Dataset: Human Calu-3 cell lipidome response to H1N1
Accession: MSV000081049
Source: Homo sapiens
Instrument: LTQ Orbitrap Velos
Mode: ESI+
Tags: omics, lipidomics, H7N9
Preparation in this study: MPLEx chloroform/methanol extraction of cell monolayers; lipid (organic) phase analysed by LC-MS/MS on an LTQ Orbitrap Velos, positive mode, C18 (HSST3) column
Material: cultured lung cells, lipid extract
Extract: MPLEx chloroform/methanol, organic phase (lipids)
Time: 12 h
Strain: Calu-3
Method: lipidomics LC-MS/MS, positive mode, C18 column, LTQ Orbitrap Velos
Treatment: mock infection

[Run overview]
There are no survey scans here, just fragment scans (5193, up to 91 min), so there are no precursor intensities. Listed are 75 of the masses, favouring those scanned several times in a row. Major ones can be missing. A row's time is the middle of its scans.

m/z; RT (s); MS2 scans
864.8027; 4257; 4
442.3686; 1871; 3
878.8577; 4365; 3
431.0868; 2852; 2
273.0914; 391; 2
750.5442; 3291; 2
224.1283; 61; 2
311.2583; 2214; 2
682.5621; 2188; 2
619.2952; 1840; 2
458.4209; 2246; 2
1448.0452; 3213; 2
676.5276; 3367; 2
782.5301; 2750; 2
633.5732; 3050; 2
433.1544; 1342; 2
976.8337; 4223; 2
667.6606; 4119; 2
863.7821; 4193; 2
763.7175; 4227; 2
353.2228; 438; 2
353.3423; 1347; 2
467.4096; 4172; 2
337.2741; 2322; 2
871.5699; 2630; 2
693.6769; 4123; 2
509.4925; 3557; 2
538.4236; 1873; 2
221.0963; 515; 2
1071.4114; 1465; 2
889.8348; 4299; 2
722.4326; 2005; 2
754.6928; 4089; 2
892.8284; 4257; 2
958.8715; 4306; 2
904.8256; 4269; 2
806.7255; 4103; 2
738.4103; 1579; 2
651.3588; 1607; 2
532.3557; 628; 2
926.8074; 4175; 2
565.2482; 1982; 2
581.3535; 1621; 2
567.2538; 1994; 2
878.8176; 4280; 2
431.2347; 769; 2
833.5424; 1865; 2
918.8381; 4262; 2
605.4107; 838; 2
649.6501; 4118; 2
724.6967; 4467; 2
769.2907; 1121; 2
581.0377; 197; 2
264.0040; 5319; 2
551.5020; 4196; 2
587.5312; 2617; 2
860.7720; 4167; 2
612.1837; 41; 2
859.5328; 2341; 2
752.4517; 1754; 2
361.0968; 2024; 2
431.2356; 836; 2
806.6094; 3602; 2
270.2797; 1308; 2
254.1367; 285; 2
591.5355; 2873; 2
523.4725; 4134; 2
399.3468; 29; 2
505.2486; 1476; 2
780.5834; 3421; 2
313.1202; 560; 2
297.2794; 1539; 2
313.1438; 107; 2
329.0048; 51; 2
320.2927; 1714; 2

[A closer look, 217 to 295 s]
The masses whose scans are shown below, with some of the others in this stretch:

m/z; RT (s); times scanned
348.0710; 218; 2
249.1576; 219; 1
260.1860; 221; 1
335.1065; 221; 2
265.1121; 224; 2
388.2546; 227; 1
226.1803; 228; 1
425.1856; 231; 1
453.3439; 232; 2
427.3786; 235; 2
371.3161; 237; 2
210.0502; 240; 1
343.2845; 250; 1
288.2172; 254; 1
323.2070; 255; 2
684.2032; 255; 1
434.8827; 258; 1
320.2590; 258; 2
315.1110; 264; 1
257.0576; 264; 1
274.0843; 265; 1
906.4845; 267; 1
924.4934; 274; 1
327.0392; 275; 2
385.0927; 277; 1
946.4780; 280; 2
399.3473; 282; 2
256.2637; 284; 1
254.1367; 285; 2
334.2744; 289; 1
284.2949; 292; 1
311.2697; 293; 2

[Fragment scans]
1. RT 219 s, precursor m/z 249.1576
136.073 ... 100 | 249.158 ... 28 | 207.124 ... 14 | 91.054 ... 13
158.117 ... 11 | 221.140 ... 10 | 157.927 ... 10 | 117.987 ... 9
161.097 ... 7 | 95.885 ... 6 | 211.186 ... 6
The ion is C12H22N2NaO2+. Confidence 0.94.
Peaks: m/z 91.054 C7H7+ | m/z 136.073 C6H11NNaO+ | m/z 158.117 C8H16NO2+ loss of C4H6NNa | m/z 161.097 C11H13O+ | m/z 249.158 C12H22N2NaO2+ (precursor)

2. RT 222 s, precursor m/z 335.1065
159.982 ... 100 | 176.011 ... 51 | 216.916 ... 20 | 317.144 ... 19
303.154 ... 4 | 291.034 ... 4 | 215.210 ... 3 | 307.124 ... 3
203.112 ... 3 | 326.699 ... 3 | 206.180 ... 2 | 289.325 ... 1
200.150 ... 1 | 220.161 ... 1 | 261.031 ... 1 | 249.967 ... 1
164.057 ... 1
The ion is C16H19N2O4S+. A better scan would help confirm this.

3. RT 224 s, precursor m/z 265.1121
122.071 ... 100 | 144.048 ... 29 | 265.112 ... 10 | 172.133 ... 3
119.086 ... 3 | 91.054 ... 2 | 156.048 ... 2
The ion is C12H17N4OS+. Confidence 1.00.
Peaks: m/z 122.071 C6H8N3+ | m/z 144.048 C6H10NOS+ | m/z 265.112 C12H17N4OS+ (precursor)

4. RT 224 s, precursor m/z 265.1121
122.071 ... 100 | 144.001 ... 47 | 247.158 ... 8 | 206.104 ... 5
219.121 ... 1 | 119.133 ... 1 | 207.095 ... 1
Best ion formula, uncertain: C12H17N4OS+. Confidence 0.74.
Peaks: m/z 122.071 C6H8N3+

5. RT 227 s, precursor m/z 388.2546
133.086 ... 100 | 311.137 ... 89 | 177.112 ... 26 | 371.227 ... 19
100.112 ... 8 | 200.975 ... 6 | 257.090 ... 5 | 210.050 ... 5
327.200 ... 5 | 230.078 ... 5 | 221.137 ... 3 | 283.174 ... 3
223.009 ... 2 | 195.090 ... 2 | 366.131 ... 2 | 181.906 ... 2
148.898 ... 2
[M+NH4]+ of C16H34O9; probably Octaethylene glycol, OCCOCCOCCOCCOCCOCCOCCOCCO or a near isomer. Confidence 0.82. Class: Organooxygen compounds.
Peaks: m/z 133.086 C6H13O3+ | m/z 177.112 C8H17O4+ | m/z 327.200 C14H31O8+ loss of C2H7NO | m/z 371.227 C16H35O9+ loss of NH3
Ranked candidates for C16H34O9 [M+NH4]+: Octaethylene glycol, OCCOCCOCCOCCOCCOCCOCCOCCO: 0.42 | none of these: 0.58

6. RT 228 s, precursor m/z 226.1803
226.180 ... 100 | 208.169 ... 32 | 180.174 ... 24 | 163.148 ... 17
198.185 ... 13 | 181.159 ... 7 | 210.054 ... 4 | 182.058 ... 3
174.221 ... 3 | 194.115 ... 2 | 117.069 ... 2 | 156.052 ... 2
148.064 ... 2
The ion is C13H24NO2+. Confidence 1.00.
Peaks: m/z 163.148 C12H19+ loss of CH5NO2 | m/z 180.174 C12H22N+ loss of CH2O2 | m/z 181.159 C12H21O+ loss of CH3NO | m/z 198.185 C12H24NO+ loss of CO | m/z 208.169 C13H22NO+ loss of H2O | m/z 226.180 C13H24NO2+ (precursor)

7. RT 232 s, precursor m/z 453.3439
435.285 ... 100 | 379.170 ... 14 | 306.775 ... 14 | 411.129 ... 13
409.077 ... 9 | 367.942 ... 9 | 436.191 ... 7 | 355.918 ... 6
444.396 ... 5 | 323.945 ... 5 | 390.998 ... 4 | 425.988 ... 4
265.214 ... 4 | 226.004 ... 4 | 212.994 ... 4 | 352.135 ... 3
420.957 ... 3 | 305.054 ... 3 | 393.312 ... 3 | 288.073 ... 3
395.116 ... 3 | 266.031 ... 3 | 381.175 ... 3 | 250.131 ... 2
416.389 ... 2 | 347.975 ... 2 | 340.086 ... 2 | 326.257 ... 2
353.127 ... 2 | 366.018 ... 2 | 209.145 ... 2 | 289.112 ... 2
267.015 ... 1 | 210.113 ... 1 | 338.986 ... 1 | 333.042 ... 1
The ion is C24H45N4O4+. A better scan would help confirm this. Some main peaks are unassigned, so the spectrum may be mixed.

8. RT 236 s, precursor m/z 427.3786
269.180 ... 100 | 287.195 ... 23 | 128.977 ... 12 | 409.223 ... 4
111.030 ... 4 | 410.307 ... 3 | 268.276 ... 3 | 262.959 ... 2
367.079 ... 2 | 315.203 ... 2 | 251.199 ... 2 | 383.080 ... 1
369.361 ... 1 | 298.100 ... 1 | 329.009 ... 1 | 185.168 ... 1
The ion is C26H51O4+. A better scan would help confirm this. Some main peaks are unassigned, so the spectrum may be mixed.

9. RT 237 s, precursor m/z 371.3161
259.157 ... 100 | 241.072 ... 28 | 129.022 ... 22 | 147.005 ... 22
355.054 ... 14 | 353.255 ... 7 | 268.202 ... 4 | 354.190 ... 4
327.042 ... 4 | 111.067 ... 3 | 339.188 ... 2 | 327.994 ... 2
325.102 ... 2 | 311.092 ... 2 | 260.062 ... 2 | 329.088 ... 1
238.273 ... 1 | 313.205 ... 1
The ion is C22H43O4+. A better scan would help confirm this. Some main peaks are unassigned, so the spectrum may be mixed.

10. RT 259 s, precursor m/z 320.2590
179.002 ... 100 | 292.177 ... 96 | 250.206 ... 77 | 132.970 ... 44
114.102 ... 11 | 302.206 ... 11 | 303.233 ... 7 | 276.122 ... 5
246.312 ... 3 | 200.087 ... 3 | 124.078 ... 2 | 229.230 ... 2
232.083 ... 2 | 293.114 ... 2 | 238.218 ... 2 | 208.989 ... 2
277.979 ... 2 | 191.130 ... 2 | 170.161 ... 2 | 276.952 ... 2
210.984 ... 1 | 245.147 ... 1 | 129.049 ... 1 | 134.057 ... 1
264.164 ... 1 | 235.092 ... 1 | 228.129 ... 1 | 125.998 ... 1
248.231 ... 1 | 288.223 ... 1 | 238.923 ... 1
Best ion formula, uncertain: C20H34NO2+. Some main peaks are unassigned, so the spectrum may be mixed.

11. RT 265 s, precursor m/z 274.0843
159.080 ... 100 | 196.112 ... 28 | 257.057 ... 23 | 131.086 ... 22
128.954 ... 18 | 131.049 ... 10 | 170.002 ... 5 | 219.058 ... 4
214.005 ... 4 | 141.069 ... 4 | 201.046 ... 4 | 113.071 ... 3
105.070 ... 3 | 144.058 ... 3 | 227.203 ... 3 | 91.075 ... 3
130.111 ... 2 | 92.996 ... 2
Best ion formula, uncertain: C11H17NO5P+. Confidence 0.50.
Peaks: m/z 131.049 C9H7O+ | m/z 131.086 C10H11+ | m/z 141.069 C11H9+ | m/z 257.057 C11H14O5P+ loss of NH3

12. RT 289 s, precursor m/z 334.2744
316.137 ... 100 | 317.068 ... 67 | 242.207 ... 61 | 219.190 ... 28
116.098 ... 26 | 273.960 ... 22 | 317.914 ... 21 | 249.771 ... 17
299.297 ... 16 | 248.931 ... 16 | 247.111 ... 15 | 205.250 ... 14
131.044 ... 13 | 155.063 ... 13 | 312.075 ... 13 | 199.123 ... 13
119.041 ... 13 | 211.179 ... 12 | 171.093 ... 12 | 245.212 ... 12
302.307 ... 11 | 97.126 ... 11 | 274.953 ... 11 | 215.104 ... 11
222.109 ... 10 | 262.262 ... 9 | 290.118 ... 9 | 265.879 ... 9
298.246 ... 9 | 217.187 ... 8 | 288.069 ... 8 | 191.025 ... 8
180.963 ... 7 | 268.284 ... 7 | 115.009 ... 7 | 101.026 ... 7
Best ion formula, uncertain: C21H36NO2+.

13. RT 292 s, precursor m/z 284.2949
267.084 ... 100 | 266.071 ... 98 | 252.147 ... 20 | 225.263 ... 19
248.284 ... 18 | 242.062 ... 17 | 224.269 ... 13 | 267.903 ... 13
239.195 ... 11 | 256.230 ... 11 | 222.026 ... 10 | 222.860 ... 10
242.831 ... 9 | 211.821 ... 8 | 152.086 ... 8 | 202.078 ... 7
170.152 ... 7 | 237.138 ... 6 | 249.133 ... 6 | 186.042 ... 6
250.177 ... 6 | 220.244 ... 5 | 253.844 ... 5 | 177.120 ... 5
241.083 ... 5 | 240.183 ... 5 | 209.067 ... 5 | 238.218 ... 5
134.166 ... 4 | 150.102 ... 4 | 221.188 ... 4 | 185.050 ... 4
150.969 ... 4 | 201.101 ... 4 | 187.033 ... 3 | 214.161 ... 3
Best ion formula, uncertain: C18H38NO+.

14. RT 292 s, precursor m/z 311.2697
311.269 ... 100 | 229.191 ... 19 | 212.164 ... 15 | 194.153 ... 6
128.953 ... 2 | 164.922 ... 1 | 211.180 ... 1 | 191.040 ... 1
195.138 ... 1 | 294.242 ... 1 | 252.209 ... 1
Likely formula C18H34N2O2 ([M+H]+, ion C18H35N2O2+). Confidence 0.80.
Peaks: m/z 194.153 C12H20NO+ | m/z 195.138 C12H19O2+ | m/z 211.180 C12H23N2O+ | m/z 212.164 C12H22NO2+ loss of C6H13N | m/z 229.191 C12H25N2O2+ loss of C6H10 | m/z 311.269 C18H35N2O2+ (precursor)
Ranked candidates for C18H34N2O2 [M+H]+: NC(=O)CCCCCCCCCCC(=O)NC1CCCCC1 (in silico): 0.13 | none of these: 0.87

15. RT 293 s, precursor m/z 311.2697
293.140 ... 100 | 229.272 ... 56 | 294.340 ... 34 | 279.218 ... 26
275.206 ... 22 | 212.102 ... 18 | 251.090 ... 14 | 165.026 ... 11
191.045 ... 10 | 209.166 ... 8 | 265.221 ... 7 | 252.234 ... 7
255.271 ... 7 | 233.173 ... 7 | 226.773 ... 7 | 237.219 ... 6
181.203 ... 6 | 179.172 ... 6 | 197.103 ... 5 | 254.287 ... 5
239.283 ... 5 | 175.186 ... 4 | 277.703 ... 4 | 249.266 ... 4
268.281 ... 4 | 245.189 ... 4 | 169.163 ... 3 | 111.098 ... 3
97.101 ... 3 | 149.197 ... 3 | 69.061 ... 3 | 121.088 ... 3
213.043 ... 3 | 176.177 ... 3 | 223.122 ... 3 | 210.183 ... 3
The ion is C18H35N2O2+. A better scan would help confirm this.

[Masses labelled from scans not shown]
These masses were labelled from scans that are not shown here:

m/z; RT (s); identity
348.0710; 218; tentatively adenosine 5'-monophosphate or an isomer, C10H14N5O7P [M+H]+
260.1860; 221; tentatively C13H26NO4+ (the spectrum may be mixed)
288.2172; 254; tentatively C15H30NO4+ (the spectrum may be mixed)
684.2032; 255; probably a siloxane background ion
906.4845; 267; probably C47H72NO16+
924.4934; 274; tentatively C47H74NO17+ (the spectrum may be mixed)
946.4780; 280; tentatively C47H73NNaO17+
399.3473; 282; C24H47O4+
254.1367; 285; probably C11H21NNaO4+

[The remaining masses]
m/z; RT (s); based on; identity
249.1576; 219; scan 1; C12H22N2NaO2+
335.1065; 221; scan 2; probably C16H19N2O4S+
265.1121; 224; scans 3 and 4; C12H17N4OS+
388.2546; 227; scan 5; likely Octaethylene glycol or an isomer, C16H34O9 [M+NH4]+, usually a lab contaminant
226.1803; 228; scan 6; C13H24NO2+
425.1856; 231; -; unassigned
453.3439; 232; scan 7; probably C24H45N4O4+ (the spectrum may be mixed)
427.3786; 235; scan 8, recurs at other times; probably C26H51O4+ (the spectrum may be mixed) (perhaps background, or a peak's tail)
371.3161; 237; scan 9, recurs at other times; probably C22H43O4+ (the spectrum may be mixed) (perhaps background, or a peak's tail)
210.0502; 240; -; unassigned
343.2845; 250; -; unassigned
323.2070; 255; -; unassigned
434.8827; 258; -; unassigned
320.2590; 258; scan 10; tentatively C20H34NO2+ (the spectrum may be mixed)
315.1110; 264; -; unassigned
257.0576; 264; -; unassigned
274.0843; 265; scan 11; tentatively C11H17NO5P+
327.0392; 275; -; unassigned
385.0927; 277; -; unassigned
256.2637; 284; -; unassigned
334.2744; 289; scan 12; tentatively C21H36NO2+
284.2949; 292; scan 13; tentatively C18H38NO+
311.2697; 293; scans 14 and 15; probably C18H34N2O2 [M+H]+